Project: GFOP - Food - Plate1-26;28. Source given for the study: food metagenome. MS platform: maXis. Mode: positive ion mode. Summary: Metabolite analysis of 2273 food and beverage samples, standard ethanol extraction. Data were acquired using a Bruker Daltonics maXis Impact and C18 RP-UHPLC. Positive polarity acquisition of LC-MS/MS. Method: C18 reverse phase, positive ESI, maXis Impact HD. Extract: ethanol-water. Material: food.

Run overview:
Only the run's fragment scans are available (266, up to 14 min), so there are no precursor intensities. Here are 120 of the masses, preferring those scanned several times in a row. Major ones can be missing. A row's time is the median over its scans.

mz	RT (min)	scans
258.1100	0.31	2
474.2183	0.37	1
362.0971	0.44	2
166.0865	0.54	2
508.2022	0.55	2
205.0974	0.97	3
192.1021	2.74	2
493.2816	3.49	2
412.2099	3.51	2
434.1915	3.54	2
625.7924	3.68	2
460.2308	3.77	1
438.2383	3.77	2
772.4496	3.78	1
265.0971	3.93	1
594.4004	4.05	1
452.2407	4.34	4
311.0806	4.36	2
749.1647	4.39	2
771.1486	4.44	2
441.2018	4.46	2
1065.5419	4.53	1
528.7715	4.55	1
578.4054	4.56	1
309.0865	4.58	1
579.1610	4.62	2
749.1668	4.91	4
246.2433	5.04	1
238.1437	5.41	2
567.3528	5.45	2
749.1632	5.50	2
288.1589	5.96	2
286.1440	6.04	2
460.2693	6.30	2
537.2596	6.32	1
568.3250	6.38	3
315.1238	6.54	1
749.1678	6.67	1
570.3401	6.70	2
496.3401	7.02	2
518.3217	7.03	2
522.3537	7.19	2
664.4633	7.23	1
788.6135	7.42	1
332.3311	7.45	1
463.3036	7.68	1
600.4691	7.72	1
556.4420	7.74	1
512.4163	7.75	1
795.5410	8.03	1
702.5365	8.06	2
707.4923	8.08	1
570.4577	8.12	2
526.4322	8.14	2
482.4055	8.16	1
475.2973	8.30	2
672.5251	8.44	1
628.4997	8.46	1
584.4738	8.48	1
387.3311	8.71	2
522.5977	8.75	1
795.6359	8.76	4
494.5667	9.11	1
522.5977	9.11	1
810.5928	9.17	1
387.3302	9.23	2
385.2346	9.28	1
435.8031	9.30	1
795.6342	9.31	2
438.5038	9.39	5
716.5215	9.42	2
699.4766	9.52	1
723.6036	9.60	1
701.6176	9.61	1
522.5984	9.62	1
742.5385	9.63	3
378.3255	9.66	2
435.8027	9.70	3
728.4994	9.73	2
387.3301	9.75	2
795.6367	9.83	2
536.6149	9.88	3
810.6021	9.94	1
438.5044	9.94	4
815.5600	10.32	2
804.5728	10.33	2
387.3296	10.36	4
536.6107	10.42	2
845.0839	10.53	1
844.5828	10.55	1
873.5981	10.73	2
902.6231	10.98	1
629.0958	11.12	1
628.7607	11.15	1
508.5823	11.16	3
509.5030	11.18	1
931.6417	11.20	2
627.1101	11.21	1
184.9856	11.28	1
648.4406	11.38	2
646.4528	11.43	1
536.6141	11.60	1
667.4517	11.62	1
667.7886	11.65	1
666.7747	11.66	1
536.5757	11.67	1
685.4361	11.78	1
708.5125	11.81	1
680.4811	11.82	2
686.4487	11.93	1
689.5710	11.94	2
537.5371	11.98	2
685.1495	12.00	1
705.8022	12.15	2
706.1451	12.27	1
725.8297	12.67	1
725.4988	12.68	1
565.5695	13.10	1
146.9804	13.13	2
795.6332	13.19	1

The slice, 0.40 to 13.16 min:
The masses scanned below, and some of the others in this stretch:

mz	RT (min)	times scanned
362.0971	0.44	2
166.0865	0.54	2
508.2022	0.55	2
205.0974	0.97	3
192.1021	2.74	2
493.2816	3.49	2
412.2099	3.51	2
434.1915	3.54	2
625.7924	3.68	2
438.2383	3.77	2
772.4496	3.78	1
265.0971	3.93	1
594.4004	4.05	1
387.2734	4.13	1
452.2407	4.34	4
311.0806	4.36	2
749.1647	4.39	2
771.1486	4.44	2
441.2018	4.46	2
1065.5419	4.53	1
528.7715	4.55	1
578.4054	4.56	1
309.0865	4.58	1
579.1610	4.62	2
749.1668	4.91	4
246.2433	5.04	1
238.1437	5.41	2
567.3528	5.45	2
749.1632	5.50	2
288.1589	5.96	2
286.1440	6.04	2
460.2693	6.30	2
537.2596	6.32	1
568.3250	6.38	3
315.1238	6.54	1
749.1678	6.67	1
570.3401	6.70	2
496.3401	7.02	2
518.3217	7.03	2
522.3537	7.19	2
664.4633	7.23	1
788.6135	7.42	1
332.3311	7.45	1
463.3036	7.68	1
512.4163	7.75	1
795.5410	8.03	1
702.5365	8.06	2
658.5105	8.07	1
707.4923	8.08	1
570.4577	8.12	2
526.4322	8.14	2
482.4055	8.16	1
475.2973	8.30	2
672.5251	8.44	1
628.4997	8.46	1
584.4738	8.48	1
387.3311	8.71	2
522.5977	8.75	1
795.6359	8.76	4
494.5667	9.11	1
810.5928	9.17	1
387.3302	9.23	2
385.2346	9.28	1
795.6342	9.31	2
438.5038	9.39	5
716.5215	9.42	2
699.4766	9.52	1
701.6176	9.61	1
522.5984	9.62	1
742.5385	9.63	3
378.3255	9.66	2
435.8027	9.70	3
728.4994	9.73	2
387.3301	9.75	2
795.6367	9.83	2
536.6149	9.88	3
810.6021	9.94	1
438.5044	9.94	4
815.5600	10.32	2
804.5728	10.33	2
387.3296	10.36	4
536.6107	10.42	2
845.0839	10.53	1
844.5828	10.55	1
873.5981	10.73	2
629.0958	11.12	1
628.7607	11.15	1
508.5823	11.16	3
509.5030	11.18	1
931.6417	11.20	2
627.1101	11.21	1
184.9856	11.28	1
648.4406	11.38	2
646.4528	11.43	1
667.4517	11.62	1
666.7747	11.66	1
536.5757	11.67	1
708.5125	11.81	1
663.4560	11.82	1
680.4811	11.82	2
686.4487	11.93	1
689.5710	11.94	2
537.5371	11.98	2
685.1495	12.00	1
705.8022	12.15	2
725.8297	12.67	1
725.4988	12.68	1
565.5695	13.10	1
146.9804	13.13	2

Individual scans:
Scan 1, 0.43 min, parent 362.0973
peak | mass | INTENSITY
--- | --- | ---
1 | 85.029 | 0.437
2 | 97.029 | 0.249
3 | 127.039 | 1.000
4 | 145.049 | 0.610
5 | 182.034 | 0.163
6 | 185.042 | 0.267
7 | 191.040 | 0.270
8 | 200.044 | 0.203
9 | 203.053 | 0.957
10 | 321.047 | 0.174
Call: Precursor loses C6H10O5 to 200.044, C6H12O6 to 182.034. Small ions: 97.029 C5H5O2+, 85.029 C4H5O2+. Formula: undetermined. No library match.

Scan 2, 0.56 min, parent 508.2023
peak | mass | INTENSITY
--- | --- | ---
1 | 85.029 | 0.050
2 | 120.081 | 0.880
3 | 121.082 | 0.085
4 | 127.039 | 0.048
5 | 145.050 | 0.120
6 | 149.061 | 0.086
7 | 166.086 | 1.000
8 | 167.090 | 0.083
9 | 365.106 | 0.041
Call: Ion formula probably C21H34NO13+. Another ion of the same compound would help confirm this. (p = 0.72).
Fragment ions: 166.086 C9H12NO2+ | 145.050 C6H9O4+ | 127.039 C6H7O3+ | 120.081 C8H10N+ | 85.029 C4H5O2+

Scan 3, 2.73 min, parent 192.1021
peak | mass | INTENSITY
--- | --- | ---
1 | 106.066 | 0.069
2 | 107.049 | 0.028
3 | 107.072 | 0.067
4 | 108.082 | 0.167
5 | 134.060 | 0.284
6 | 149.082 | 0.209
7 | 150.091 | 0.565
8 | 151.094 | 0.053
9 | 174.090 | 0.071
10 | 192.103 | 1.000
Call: Ion formula C11H14NO2+; adduct and structure open. A better scan would help confirm this. (p = 0.98).
Fragment ions: 192.103 C11H14NO2+ (precursor) | 150.091 C9H12NO+ (C2H2O lost) | 134.060 C8H8NO+ (C3H6O lost) | 108.082 C7H10N+ (C4H4O2 lost) | 107.072 C7H9N+• | 107.049 C7H7O+ (C4H7NO lost) | 106.066 C7H8N+ (C4H6O2 lost)

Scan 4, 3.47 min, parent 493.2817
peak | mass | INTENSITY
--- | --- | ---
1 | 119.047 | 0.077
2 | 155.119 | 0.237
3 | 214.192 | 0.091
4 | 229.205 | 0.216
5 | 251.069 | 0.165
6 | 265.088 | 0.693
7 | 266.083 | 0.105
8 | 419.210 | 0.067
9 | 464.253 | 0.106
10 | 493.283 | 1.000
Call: [M+H]+ of C28H36N4O4; a weak lead is O=C1C2c3cc(ccc3OC2c2ccc(O)cc2)C2CC(O)=NCCCN1CCCCNCCCN2 or something close to it. (p = 0.51).
Fragment ions: 493.283 C28H37N4O4+ (precursor) | 464.253 C27H34N3O4+ (CH3N lost) | 266.083 C19H10N2+• | 265.088 C20H11N+• | 251.069 C14H9N3O2+• | 214.192 C11H24N3O+ | 119.047 C6H5N3+•
Ranked candidates for C28H36N4O4 [M+H]+: O=C1C2c3cc(ccc3OC2c2ccc(O)cc2)C2CC(O)=NCCCN1CCCCNCCCN2: 35% | O=C1CC2NCCCNCCCCN(CCCN1)C(=O)C=Cc1ccc(O)c(c1)Oc1ccc2cc1: 12% | O=C1CC2NCCCNCCCCN(CCCN1)C(=O)C1c3c(cccc32)OC1c1ccc(O)cc1: 11% | O=C1CC2NCCCCNCCCN(CCCN1)C(=O)C1c3cc2ccc3OC1c1ccc(O)cc1: 6% | none of these: 36%

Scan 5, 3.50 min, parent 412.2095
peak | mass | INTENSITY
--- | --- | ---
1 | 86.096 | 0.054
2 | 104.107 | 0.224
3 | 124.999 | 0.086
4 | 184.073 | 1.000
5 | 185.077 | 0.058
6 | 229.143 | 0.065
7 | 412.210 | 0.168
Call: Tentatively the lipid LPC 9:1;O (C17H34NO8P, [M+H]+). (p = 0.51).
Fragment ions: 412.210 C17H35NO8P+ (precursor) | 229.143 C12H21O4+ | 184.073 C5H15NO4P+ | 124.999 C2H6O4P+ | 104.107 C5H14NO+ | 86.096 C5H12N+

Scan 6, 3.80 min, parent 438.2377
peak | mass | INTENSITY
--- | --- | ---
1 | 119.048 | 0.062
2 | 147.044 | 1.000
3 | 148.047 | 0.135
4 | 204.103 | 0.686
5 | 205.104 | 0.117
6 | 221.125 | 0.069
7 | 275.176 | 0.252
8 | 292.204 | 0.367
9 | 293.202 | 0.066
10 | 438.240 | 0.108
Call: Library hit: Dicoumaroyl Spermidine; C25H31N3O4; [M+H]+; O=C(C=Cc1ccc(O)cc1)NCCCCNCCCNC(=O)C=Cc1ccc(O)cc1.
Fragment ions: 438.240 C25H32N3O4+ (precursor) | 293.202 C20H25N2+ | 275.176 C16H23N2O2+ | 204.103 C12H14NO2+ | 147.044 C9H7O2+ coumaroyl acylium

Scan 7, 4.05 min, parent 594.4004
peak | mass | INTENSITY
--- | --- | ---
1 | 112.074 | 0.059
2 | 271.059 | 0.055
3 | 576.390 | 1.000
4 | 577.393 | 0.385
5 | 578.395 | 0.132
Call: Ion formula probably C33H56NO8+. (p = 0.77).
Fragment ions: 576.390 C33H54NO7+ (H2O lost) | 271.059 C15H11O5+

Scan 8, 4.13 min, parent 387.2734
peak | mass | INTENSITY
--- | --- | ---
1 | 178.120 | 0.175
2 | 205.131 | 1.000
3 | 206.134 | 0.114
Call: Ion formula C20H36N4NaO2+; adduct and structure open. (p = 0.98).
Fragment ions: 205.131 C10H18N2NaO+ | 178.120 C9H17NNaO+

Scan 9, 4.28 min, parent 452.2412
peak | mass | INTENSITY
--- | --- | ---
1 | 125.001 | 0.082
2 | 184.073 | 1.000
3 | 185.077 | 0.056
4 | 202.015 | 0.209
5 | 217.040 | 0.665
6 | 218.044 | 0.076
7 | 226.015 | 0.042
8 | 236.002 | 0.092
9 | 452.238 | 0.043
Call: Tentatively the lipid PC 12:1 (C20H38NO8P, [M+H]+). A better scan would help confirm this. (p = 0.72).
Fragment ions: 452.238 C20H39NO8P+ (precursor) | 184.073 C5H15NO4P+

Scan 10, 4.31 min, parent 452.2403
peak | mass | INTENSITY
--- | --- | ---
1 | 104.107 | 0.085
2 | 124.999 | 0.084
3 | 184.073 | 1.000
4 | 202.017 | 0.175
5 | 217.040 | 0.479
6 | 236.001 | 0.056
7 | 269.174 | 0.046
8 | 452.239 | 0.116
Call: Tentatively the lipid LPC 12:2;O (C20H38NO8P, [M+H]+). (p = 0.76).
Fragment ions: 452.239 C20H39NO8P+ (precursor) | 269.174 C15H25O4+ | 184.073 C5H15NO4P+ | 124.999 C2H6O4P+ | 104.107 C5H14NO+

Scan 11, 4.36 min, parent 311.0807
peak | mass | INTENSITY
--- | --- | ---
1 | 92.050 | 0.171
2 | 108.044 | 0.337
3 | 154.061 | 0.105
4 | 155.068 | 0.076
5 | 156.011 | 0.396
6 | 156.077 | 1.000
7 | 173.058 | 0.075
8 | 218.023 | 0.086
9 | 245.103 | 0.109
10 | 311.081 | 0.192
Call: [M+H]+ of C12H14N4O4S, probably Sulfadimethoxine, COc1cc(NS(=O)(=O)c2ccc(N)cc2)nc(OC)n1. (p = 0.79).
Fragment ions: 311.081 C12H15N4O4S+ (precursor) | 245.103 C12H13N4O2+ (H2O2S lost) | 218.023 C6H8N3O4S+ (C6H7N lost) | 156.077 C6H10N3O2+ | 156.011 C6H6NO2S+ | 154.061 C6H8N3O2+ | 108.044 C6H6NO+ | 92.050 C6H6N+
Ranked candidates for C12H14N4O4S [M+H]+: Sulfadimethoxine, COc1cc(NS(=O)(=O)c2ccc(N)cc2)nc(OC)n1: 79% | sulphamoprine, COc1cc(OC)nc(NS(=O)(=O)c2ccc(N)cc2)n1: 9% | Sulfadoxine, COc1ncnc(NS(=O)(=O)c2ccc(N)cc2)c1OC: 5% | none of these: 7%

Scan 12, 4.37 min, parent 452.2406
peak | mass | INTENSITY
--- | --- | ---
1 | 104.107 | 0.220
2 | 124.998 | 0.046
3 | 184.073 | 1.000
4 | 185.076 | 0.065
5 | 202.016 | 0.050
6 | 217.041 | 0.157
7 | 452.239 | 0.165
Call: Tentatively the lipid LPC 12:2;O (C20H38NO8P, [M+H]+). (p = 0.79).
Fragment ions: 452.239 C20H39NO8P+ (precursor) | 184.073 C5H15NO4P+ | 104.107 C5H14NO+

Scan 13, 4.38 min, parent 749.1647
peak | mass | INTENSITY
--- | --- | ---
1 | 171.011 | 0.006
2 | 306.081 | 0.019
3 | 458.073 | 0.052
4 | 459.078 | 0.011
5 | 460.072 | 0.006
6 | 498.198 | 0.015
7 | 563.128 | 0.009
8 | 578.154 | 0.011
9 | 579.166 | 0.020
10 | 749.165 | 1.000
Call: Ion formula C37H37N2O9S3+; adduct and structure open. (p = 1.00).
Fragment ions: 749.165 C37H37N2O9S3+ (precursor) | 498.198 C30H30N2O3S+• | 458.073 C22H20NO6S2+ | 171.011 C7H7O3S+

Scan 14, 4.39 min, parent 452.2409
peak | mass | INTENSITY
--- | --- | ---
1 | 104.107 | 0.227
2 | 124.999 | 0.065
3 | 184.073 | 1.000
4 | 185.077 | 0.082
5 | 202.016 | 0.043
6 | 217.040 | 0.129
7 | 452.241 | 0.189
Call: Tentatively the lipid LPC 12:2;O (C20H38NO8P, [M+H]+). (p = 0.79).
Fragment ions: 452.241 C20H39NO8P+ (precursor) | 184.073 C5H15NO4P+ | 124.999 C2H6O4P+ | 104.107 C5H14NO+

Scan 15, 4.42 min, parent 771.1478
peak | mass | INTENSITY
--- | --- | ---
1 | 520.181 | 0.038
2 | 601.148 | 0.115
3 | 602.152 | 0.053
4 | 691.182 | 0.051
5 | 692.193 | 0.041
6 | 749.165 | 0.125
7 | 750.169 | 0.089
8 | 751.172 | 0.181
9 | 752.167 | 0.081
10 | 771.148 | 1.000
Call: Ion formula C37H36N2NaO9S3+; adduct and structure open. Another ion of the same compound would help confirm this.

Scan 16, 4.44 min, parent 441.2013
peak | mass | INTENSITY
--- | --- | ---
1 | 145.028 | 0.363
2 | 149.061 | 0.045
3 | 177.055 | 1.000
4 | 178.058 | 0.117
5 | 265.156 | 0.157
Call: C24H28N2O6, seen as [M+H]+. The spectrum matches Diferuloyl putrescine, COc1cc(C=CC(=O)NCCCCNC(=O)C=Cc2ccc(O)c(OC)c2)ccc1O (MSI level 2). Stereochemistry is not determined.
Fragment ions: 265.156 C14H21N2O3+ | 177.055 C10H9O3+ feruloyl acylium | 149.061 C9H9O2+ | 145.028 C9H5O2+

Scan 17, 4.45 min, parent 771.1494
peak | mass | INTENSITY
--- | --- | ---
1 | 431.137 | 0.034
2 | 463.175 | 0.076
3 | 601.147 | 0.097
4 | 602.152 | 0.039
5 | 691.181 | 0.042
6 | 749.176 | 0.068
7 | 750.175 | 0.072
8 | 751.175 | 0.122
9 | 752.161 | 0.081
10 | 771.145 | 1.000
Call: Ion formula C37H36N2NaO9S3+; adduct and structure open. Another ion of the same compound would help confirm this.

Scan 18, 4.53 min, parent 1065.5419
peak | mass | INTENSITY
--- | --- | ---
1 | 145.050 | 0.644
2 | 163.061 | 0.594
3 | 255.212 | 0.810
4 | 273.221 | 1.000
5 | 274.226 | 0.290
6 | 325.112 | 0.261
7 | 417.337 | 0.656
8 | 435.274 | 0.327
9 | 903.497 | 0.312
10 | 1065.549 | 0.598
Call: Ion formula C51H85O23+; adduct and structure open. (p = 1.00). Likely class: Steroids and steroid derivatives.
Fragment ions: 1065.549 C51H85O23+ (precursor) | 903.497 C45H75O18+ | 435.274 C25H39O6+ | 417.337 C27H45O3+ | 325.112 C12H21O10+ | 273.221 C19H29O+ | 255.212 C19H27+ | 163.061 C6H11O5+ | 145.050 C6H9O4+

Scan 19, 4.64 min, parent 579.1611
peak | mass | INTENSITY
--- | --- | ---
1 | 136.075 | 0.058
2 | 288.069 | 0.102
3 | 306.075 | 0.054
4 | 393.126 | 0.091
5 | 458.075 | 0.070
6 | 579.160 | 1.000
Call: Tentatively CCNc1ccc(C(=C2C=CC(=[N+](CC)Cc3cccc(S(=O)(=O)O)c3)C=C2)c2ccccc2S(=O)(=O)O)cc1 (C30H31N2O6S2, [M]+). (p = 0.66).
Fragment ions: 579.160 C30H31N2O6S2+ (precursor) | 393.126 C22H21N2O3S+ | 306.075 C18H12NO4+ | 288.069 C15H14NO3S+ | 136.075 C8H10NO+
Ranked candidates for C30H31N2O6S2 [M]+: CCNc1ccc(C(=C2C=CC(=[N+](CC)Cc3cccc(S(=O)(=O)O)c3)C=C2)c2ccccc2S(=O)(=O)O)cc1: 66% | none of these: 34%

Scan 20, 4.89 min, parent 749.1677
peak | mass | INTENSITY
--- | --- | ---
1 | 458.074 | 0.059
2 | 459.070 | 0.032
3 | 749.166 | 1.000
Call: Ion formula C37H37N2O9S3+; adduct and structure open. A better scan would help confirm this. (p = 0.91).
Fragment ions: 749.166 C37H37N2O9S3+ (precursor) | 458.074 C22H20NO6S2+

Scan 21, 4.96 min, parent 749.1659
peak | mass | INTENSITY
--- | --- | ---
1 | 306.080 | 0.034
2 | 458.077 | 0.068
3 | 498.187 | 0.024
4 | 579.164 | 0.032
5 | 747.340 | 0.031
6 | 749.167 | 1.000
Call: Ion formula C37H37N2O9S3+; adduct and structure open. (p = 1.00). Likely class: Benzene and substituted derivatives.
Fragment ions: 749.167 C37H37N2O9S3+ (precursor) | 458.077 C19H24NO6S3+ | 306.080 C15H16NO4S+

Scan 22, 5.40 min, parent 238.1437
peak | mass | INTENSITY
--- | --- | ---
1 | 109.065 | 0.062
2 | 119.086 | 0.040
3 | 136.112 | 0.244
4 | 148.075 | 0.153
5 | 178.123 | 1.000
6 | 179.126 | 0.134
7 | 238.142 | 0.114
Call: Likely formula C13H19NO3 ([M+H]+, ion C13H20NO3+). (p = 0.86).
Fragment ions: 238.142 C13H20NO3+ (precursor) | 178.123 C11H16NO+ (C2H4O2 lost) | 148.075 C9H10NO+ (C4H10O2 lost) | 136.112 C9H14N+ | 119.086 C9H11+ | 109.065 C7H9O+

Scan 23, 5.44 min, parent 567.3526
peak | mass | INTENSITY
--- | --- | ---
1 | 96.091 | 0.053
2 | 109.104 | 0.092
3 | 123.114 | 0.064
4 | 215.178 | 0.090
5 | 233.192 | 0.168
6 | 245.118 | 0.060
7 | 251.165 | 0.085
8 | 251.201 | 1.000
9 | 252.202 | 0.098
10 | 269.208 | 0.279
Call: Ion formula probably C31H51O9+. Another ion of the same compound would help confirm this. (p = 0.67).
Fragment ions: 251.201 C16H27O2+ | 251.165 C15H23O3+ | 245.118 C15H17O3+

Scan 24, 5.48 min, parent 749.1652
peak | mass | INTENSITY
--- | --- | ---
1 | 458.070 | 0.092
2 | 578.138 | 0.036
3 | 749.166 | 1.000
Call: Ion formula C37H37N2O9S3+; adduct and structure open. (p = 0.92) Likely class: Benzene and substituted derivatives. A better scan would help confirm this.

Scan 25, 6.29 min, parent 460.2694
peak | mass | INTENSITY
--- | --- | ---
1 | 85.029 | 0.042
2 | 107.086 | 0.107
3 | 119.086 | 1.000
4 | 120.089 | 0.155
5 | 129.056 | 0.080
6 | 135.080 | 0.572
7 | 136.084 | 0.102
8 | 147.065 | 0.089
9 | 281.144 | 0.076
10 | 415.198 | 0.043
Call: Ion formula probably C26H38NO6+. A better scan would help confirm this. (p = 0.70).
Fragment ions: 147.065 C6H11O4+ | 135.080 C9H11O+ | 129.056 C6H9O3+ | 119.086 C9H11+ | 107.086 C8H11+ | 85.029 C4H5O2+

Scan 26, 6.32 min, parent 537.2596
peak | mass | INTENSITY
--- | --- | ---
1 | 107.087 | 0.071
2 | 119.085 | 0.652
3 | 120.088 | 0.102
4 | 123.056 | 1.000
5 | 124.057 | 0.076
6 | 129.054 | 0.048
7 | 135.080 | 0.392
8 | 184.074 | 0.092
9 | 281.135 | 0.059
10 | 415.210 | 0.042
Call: Small ions: 123.056 C6H7N2O+, 119.085 C9H11+. Formula: undetermined. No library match.

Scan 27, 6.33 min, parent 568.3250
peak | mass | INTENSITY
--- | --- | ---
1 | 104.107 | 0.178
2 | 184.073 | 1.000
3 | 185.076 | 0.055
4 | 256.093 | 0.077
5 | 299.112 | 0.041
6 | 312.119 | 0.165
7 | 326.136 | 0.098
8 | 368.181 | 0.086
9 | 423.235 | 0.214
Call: Tentatively the lipid PC 18:1;O2 (C26H50NO10P, [M+H]+). (p = 0.59).
Fragment ions: 326.136 C12H25NO7P+ | 299.112 C14H19O7+ | 184.073 C5H15NO4P+ | 104.107 C5H14NO+

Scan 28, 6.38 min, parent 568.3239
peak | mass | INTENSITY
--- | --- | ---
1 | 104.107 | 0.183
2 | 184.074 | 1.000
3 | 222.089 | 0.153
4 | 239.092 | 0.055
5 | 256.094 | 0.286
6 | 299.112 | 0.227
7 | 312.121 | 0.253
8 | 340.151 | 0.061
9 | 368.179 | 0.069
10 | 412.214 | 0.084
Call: Tentatively the lipid PC 18:1;O2 (C26H50NO10P, [M+H]+). (p = 0.58).
Fragment ions: 340.151 C13H27NO7P+ | 312.121 C11H23NO7P+ | 299.112 C14H19O7+ | 256.094 C8H19NO6P+ | 239.092 C12H15O5+ | 222.089 C8H17NO4P+ | 184.074 C5H15NO4P+ | 104.107 C5H14NO+

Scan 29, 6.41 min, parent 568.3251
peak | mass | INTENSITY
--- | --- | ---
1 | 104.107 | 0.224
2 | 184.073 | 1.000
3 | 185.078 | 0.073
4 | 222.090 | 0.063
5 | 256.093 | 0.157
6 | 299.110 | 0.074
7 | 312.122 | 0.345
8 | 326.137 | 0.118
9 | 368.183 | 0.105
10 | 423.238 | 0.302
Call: Tentatively the lipid PC 18:1;O2 (C26H50NO10P, [M+H]+). (p = 0.59).
Fragment ions: 423.238 C23H35O7+ | 368.183 C15H31NO7P+ | 326.137 C12H25NO7P+ | 312.122 C11H23NO7P+ | 184.073 C5H15NO4P+ | 104.107 C5H14NO+

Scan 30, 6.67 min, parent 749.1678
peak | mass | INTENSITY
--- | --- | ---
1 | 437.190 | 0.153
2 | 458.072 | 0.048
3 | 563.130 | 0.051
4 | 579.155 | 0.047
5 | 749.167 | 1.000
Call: Ion formula probably C37H37N2O9S3+. (p = 0.68).
Fragment ions: 749.167 C37H37N2O9S3+ (precursor) | 437.190 C25H29N2O3S+

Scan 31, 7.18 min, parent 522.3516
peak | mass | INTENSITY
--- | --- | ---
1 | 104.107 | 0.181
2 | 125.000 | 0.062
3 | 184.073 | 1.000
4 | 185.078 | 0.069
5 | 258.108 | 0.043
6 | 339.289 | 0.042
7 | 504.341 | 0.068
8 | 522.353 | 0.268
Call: Ion formula probably C24H54NNaO7P+. Another ion of the same compound would help confirm this. (p = 0.51).
Fragment ions: 522.353 C24H54NNaO7P+ (precursor) | 504.341 C24H52NNaO6P+ (H2O lost) | 104.107 C5H14NO+

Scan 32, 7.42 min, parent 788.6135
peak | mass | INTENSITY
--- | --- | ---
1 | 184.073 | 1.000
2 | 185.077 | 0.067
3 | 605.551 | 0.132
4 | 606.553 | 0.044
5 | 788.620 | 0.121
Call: Level 3: PC 36:1 | C44H86NO8P | [M+H]+.
Fragment ions: 788.620 C44H87NO8P+ (precursor) | 605.551 C39H73O4+ | 184.073 C5H15NO4P+

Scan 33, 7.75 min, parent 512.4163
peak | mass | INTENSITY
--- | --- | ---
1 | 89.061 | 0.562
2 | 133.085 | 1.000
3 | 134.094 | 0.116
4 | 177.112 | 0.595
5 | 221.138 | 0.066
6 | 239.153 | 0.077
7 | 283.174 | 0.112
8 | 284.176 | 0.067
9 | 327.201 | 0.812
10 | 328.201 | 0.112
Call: Likely formula C26H54O8 ([M+NH4]+, ion C26H58NO8+). (p = 0.93). Likely class: Organooxygen compounds.
Fragment ions: 327.201 C14H31O8+ | 283.174 C12H27O7+ | 221.138 C10H21O5+ | 177.112 C8H17O4+ | 133.085 C6H13O3+ | 89.061 C4H9O2+
Ranked candidates for C26H54O8 [M+NH4]+: Dodecylheptaglycol, CCCCCCCCCCCCOCCOCCOCCOCCOCCOCCOCCO: 38% | CCCCCCCCCCC(C)OCCOCCOCCOCCOCCOCCOCCO (in silico): 4% | CCCCCCCC(CCCC)OCCOCCOCCOCCOCCOCCOCCO: 4% | none of these: 54%

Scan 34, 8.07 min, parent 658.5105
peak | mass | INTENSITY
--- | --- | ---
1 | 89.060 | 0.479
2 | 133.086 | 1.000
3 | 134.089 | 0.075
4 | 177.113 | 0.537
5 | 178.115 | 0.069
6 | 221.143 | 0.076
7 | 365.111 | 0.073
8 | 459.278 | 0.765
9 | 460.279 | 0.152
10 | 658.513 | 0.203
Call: Likely formula C33H68O11 ([M+NH4]+, ion C33H72NO11+). (p = 0.91).
Fragment ions: 658.513 C33H72NO11+ (precursor) | 177.113 C8H17O4+ | 133.086 C6H13O3+ | 89.060 C4H9O2+
Ranked candidates for C33H68O11 [M+NH4]+: CCCCCCCCCCCC(C)OCCOCCOCCOCCOCCOCCOCCOCCOCCOCCO: 13% | C13-Alcohol-10-ethoxylate, CCCCCCCCCCCCCOCCOCCOCCOCCOCCOCCOCCOCCOCCOCCO: 11% | none of these: 76%

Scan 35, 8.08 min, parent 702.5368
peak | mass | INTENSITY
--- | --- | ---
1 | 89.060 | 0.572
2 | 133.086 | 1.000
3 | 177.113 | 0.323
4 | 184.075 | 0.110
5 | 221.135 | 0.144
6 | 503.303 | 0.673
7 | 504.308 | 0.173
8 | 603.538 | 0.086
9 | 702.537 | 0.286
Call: Likely formula C35H72O12 ([M+NH4]+, ion C35H76NO12+). A better scan would help confirm this. (p = 0.71).
Fragment ions: 702.537 C35H76NO12+ (precursor) | 177.113 C8H17O4+ | 133.086 C6H13O3+ | 89.060 C4H9O2+
Ranked candidates for C35H72O12 [M+NH4]+: CCCCCCCCCCCCCOCCOCCOCCOCCOCCOCCOCCOCCOCCOCCOCCO: 13% | CC(C)CCCCCCCCCCOCCOCCOCCOCCOCCOCCOCCOCCOCCOCCOCCO: 4% | none of these: 83%

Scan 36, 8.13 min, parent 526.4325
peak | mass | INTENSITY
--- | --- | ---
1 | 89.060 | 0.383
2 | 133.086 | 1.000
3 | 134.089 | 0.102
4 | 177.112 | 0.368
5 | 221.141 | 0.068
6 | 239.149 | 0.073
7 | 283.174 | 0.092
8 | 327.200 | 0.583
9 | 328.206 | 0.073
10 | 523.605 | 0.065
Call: Likely formula C27H56O8 ([M+NH4]+, ion C27H60NO8+). (p = 0.97).
Fragment ions: 327.200 C14H31O8+ | 239.149 C10H23O6+
Ranked candidates for C27H56O8 [M+NH4]+: CCCCCCCCCCCCCOCCOCCOCCOCCOCCOCCOCCO: 19% | CCCCCCCCCCCC(C)OCCOCCOCCOCCOCCOCCOCCO (in silico): 10% | none of these: 71%

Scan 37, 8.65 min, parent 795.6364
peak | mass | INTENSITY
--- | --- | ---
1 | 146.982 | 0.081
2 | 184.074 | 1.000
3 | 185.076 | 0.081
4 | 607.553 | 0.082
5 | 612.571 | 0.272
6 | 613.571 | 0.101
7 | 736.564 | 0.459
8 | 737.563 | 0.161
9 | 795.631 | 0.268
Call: Ion formula probably C44H89N2NaO6P+. (p = 0.90).
Fragment ions: 795.631 C44H89N2NaO6P+ (precursor) | 736.564 C41H80NNaO6P+ (C3H9N lost) | 146.982 C2H5NaO4P+

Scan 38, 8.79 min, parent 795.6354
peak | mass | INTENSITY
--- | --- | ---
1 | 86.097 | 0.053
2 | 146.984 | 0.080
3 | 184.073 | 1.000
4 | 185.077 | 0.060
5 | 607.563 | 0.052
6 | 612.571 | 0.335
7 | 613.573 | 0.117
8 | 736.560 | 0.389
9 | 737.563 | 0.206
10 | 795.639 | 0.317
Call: Ion formula probably C44H89N2NaO6P+. (p = 0.90).
Fragment ions: 795.639 C44H89N2NaO6P+ (precursor) | 736.560 C41H80NNaO6P+ (C3H9N lost) | 146.984 C4H4O4P+ | 86.097 C5H12N+

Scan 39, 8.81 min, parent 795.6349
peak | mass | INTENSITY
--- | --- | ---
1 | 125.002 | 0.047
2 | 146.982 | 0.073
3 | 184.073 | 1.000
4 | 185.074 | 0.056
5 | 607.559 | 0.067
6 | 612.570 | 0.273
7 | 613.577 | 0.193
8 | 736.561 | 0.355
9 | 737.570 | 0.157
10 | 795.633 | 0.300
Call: Ion formula probably C44H89N2NaO6P+. (p = 0.90).
Fragment ions: 795.633 C44H89N2NaO6P+ (precursor) | 736.561 C41H80NNaO6P+ (C3H9N lost) | 146.982 C2H5NaO4P+

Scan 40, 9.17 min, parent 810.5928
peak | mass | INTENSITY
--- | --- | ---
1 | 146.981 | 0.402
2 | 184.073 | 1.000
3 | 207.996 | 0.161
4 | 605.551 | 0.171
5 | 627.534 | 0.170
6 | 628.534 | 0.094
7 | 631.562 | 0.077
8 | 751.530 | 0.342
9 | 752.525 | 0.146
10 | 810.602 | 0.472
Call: Ion formula C44H86NNaO8P+; adduct and structure open. (p = 0.95).
Fragment ions: 810.602 C44H86NNaO8P+ (precursor) | 631.562 C39H76NaO4+ | 146.981 C2H5NaO4P+

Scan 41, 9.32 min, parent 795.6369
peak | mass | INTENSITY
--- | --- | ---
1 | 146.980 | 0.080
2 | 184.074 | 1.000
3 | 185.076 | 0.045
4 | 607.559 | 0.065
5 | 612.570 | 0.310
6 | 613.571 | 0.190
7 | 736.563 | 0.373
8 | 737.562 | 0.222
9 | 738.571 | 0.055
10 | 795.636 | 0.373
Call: Ion formula probably C44H89N2NaO6P+. (p = 0.90).
Fragment ions: 795.636 C44H89N2NaO6P+ (precursor) | 736.563 C41H80NNaO6P+ (C3H9N lost)

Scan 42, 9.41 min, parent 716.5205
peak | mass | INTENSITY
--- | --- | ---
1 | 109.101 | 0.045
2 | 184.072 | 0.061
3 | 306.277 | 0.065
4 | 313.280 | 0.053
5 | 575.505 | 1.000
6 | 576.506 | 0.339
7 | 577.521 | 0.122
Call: Ion formula C39H75NO8P+; adduct and structure open. (p = 1.00).
Fragment ions: 577.521 C37H69O4+ | 575.505 C37H67O4+ | 109.101 C8H13+

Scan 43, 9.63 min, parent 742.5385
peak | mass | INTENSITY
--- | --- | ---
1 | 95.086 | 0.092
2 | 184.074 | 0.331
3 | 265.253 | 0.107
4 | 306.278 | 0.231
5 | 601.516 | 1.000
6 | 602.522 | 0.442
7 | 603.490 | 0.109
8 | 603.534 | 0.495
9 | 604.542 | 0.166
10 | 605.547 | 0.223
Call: Ion formula C41H77NO8P+; adduct and structure open. (p = 0.99).
Fragment ions: 603.534 C39H71O4+ | 603.490 C38H68O3P+ | 306.278 C20H36NO+ | 265.253 C18H33O+ | 184.074 C5H15NO4P+ | 95.086 C7H11+

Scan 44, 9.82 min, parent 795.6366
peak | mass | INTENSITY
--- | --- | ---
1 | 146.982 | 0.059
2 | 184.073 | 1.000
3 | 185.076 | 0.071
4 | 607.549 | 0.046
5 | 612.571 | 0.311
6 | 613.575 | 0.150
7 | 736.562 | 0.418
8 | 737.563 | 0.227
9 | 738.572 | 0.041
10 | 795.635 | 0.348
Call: Ion formula probably C44H89N2NaO6P+. (p = 0.90).
Fragment ions: 795.635 C44H89N2NaO6P+ (precursor) | 736.562 C41H80NNaO6P+ (C3H9N lost) | 146.982 C2H5NaO4P+

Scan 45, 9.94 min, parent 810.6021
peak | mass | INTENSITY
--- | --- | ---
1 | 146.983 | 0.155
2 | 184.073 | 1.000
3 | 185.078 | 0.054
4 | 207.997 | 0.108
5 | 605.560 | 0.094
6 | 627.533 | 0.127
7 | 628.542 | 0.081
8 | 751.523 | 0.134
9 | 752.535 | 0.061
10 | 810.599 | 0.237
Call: Ion formula C44H86NNaO8P+; adduct and structure open. (p = 0.95).
Fragment ions: 810.599 C44H86NNaO8P+ (precursor) | 751.523 C41H77NaO8P+ (C3H9N lost) | 207.997 C3H8NNaO6P+ | 146.983 C2H5NaO4P+

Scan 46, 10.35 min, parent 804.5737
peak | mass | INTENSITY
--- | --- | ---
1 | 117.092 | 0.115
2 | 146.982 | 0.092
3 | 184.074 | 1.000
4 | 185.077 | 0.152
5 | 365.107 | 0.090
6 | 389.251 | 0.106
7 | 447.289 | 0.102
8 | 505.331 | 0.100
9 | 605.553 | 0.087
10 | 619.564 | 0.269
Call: Ion formula probably C43H83NO10P+. A better scan would help confirm this. (p = 0.72).
Fragment ions: 619.564 C40H75O4+ | 605.553 C39H73O4+ | 505.331 C26H50O7P+ | 447.289 C23H44O6P+ | 184.074 C5H15NO4P+ | 117.092 C6H13O2+

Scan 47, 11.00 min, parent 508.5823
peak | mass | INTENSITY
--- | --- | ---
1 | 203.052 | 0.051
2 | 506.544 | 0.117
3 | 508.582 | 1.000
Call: Ion formula probably C35H74N+. A better scan would help confirm this.

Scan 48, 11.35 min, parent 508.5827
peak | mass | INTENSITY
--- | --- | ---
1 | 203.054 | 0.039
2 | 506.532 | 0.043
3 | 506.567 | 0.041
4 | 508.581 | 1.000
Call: Ion formula probably C35H74N+. A better scan would help confirm this.

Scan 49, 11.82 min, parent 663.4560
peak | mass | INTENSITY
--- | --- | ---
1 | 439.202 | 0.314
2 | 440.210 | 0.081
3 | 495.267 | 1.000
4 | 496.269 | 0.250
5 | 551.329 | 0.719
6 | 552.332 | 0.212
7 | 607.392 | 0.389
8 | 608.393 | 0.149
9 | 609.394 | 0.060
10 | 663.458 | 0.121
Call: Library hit: Tris(2,4-di-tert-butylphenyl)phosphate; C42H63O4P; [M+H]+; c1(C(C)(C)C)cc(C(C)(C)C)ccc1OP(=O)(Oc1ccc(C(C)(C)C)cc1C(C)(C)C)Oc1ccc(C(C)(C)C)cc1C(C)(C)C.
Fragment ions: 663.458 C42H64O4P+ (precursor) | 607.392 C38H56O4P+ (C4H8 lost) | 551.329 C34H48O4P+ | 495.267 C30H40O4P+ | 439.202 C26H32O4P+

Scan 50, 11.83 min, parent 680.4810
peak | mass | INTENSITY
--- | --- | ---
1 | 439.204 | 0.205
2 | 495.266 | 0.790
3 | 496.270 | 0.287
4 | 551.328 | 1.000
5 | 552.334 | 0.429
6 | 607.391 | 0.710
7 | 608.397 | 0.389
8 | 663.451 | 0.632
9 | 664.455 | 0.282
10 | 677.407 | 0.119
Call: Comes out with scan 49, and together they fit one molecule, C42H63O4P, as [M+H]+ there and [M+NH4]+ here. [M+NH4]+ of C42H63O4P, probably Tris(2,4-di-tert-butylphenyl)phosphate, CC(C)(C)c1ccc(OP(=O)(Oc2ccc(C(C)(C)C)cc2C(C)(C)C)Oc2ccc(C(C)(C)C)cc2C(C)(C)C)c(C(C)(C)C)c1. (p = 0.83).
Fragment ions: 663.451 C42H64O4P+ (NH3 lost) | 608.397 C38H57O4P+• | 607.391 C38H56O4P+ (C4H11N lost) | 551.328 C34H48O4P+ | 495.266 C30H40O4P+ | 439.204 C26H32O4P+
Ranked candidates for C42H63O4P [M+NH4]+: Tris(2,4-di-tert-butylphenyl)phosphate, CC(C)(C)c1ccc(OP(=O)(Oc2ccc(C(C)(C)C)cc2C(C)(C)C)Oc2ccc(C(C)(C)C)cc2C(C)(C)C)c(C(C)(C)C)c1: 83% | none of these: 17%

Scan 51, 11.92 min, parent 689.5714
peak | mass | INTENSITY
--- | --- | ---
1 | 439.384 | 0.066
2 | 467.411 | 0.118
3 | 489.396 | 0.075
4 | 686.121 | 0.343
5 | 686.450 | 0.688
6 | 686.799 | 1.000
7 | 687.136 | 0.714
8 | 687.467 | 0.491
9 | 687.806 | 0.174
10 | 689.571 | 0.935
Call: Ion formula probably C41H78NaO6+. Some main peaks are unassigned, so the spectrum may be mixed.

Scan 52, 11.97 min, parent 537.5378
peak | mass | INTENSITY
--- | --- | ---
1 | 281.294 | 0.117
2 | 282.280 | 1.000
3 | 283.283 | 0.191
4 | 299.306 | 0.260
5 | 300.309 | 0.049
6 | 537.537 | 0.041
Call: [M+H]+ of C34H68N2O2; a weak lead is N-[2-(hexadecanoylamino)ethyl]hexadecanamide, CCCCCCCCCCCCCCCC(=O)NCCNC(=O)CCCCCCCCCCCCCCC or something close to it. (p = 0.68).
Fragment ions: 537.537 C34H69N2O2+ (precursor) | 299.306 C18H39N2O+ | 282.280 C18H36NO+ | 281.294 C18H37N2+

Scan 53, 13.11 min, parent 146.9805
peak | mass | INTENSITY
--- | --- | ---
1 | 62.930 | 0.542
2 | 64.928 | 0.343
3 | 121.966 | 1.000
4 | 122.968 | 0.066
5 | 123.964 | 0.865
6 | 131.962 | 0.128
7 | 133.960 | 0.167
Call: Likely inorganic or metal-containing ion. (p = 0.80)

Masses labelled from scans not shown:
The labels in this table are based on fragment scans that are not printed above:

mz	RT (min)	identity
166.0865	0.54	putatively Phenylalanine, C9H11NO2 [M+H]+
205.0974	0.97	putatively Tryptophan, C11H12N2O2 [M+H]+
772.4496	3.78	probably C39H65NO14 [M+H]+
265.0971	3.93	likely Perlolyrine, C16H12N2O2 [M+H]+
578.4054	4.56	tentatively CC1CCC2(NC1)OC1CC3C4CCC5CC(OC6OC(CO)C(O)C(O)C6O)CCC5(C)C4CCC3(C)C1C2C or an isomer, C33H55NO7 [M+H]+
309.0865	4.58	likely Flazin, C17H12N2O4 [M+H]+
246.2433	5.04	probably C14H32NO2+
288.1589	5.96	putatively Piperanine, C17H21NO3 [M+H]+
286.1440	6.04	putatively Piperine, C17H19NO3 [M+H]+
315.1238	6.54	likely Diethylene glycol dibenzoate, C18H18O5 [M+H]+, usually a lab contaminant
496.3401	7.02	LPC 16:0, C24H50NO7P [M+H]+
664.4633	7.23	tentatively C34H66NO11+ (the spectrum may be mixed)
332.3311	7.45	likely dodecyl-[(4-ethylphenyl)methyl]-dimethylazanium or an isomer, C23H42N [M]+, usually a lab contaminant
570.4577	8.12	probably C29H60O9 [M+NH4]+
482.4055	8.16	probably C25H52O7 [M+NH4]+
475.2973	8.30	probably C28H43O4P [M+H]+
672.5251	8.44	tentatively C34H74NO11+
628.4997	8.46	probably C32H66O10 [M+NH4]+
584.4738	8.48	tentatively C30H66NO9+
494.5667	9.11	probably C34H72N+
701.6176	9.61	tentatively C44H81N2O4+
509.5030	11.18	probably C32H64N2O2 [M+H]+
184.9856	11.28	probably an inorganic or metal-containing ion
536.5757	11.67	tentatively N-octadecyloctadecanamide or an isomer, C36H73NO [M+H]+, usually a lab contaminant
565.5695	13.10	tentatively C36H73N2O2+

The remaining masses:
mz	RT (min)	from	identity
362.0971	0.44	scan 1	unassigned
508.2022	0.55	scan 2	tentatively C21H34NO13+
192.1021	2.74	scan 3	probably C11H14NO2+
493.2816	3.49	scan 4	tentatively O=C1C2c3cc(ccc3OC2c2ccc(O)cc2)C2CC(O)=NCCCN1CCCCNCCCN2 or an isomer, C28H36N4O4 [M+H]+
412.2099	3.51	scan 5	tentatively LPC 9:1;O, C17H34NO8P [M+H]+
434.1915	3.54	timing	probably [M+Na]+ of the molecule that gives 412.2099 (tentatively LPC 9:1;O)
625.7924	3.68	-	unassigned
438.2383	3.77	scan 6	putatively Dicoumaroyl Spermidine, C25H31N3O4 [M+H]+
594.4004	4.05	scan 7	tentatively C33H56NO8+
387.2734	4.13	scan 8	C20H36N4NaO2+
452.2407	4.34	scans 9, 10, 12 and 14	tentatively PC 12:1, C20H38NO8P [M+H]+
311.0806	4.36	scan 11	likely Sulfadimethoxine, C12H14N4O4S [M+H]+, often an added standard
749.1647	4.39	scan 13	C37H37N2O9S3+
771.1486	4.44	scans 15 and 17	probably C37H36N2NaO9S3+
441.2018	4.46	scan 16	putatively Diferuloyl putrescine, C24H28N2O6 [M+H]+
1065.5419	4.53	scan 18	C51H85O23+
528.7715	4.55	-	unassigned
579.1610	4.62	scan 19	tentatively CCNc1ccc(C(=C2C=CC(=[N+](CC)Cc3cccc(S(=O)(=O)O)c3)C=C2)c2ccccc2S(=O)(=O)O)cc1, C30H31N2O6S2 [M]+
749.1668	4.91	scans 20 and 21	probably C37H37N2O9S3+
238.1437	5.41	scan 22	probably C13H19NO3 [M+H]+
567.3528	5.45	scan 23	tentatively C31H51O9+
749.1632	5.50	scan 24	probably C37H37N2O9S3+
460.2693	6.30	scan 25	tentatively C26H38NO6+
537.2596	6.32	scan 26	unassigned
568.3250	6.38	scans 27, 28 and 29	tentatively PC 18:1;O2, C26H50NO10P [M+H]+
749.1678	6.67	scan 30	tentatively C37H37N2O9S3+
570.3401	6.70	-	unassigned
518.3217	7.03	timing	probably [M+Na]+ of the molecule that gives 496.3401 (LPC 16:0)
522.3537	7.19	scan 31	tentatively C24H54NNaO7P+
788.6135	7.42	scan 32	PC 36:1, C44H86NO8P [M+H]+
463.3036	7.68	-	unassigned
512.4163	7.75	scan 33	probably C26H54O8 [M+NH4]+
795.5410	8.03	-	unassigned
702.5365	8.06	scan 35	probably C35H72O12 [M+NH4]+
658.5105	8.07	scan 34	probably C33H68O11 [M+NH4]+
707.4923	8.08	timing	probably [M+Na]+ of the molecule that gives 702.5365 (C35H72O12)
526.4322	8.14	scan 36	probably C27H56O8 [M+NH4]+
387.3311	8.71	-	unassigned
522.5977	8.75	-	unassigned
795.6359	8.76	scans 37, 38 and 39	tentatively C44H89N2NaO6P+
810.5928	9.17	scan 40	C44H86NNaO8P+
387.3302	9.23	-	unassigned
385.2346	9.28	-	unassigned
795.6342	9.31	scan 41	tentatively C44H89N2NaO6P+
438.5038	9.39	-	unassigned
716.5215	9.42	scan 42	C39H75NO8P+
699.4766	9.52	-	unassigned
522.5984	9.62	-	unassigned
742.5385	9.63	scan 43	C41H77NO8P+
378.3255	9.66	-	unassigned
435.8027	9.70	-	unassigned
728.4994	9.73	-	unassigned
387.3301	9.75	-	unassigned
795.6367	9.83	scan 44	tentatively C44H89N2NaO6P+
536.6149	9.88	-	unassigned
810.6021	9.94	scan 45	C44H86NNaO8P+
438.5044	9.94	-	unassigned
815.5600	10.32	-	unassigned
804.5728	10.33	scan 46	tentatively C43H83NO10P+
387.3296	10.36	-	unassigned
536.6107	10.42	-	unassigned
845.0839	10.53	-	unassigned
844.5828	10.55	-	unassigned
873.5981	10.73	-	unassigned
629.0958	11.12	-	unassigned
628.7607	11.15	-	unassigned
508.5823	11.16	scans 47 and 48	tentatively C35H74N+
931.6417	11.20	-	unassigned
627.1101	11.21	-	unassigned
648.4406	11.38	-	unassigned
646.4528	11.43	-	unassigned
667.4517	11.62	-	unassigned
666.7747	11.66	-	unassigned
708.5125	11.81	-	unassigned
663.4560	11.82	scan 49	putatively Tris(2,4-di-tert-butylphenyl)phosphate, C42H63O4P [M+H]+, usually a lab contaminant
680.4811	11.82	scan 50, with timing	probably [M+NH4]+ of the molecule that gives 663.4560 (putatively Tris(2,4-di-tert-butylphenyl)phosphate), usually a lab contaminant
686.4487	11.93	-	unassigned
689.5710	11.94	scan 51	tentatively C41H78NaO6+ (the spectrum may be mixed)
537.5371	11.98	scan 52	tentatively N-[2-(hexadecanoylamino)ethyl]hexadecanamide or an isomer, C34H68N2O2 [M+H]+, usually a lab contaminant
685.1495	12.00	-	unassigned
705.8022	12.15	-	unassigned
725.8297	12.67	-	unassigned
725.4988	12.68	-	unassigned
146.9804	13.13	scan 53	probably an inorganic or metal-containing ion

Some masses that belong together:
- At 3.51 min, 2 masses probably come from one molecule, tentatively LPC 9:1;O (C17H34NO8P): 412.2099 [M+H]+ and 434.1915 [M+Na]+.
- At 7.02 min, 2 masses probably come from one molecule, LPC 16:0 (C24H50NO7P): 496.3401 [M+H]+ and 518.3217 [M+Na]+.
- At 8.06 min, 2 masses probably come from one molecule, C35H72O12: 702.5365 [M+NH4]+ and 707.4923 [M+Na]+.
- At 11.82 min, 2 masses probably come from one molecule, putatively Tris(2,4-di-tert-butylphenyl)phosphate (C42H63O4P), usually a lab contaminant: 663.4560 [M+H]+ and 680.4811 [M+NH4]+.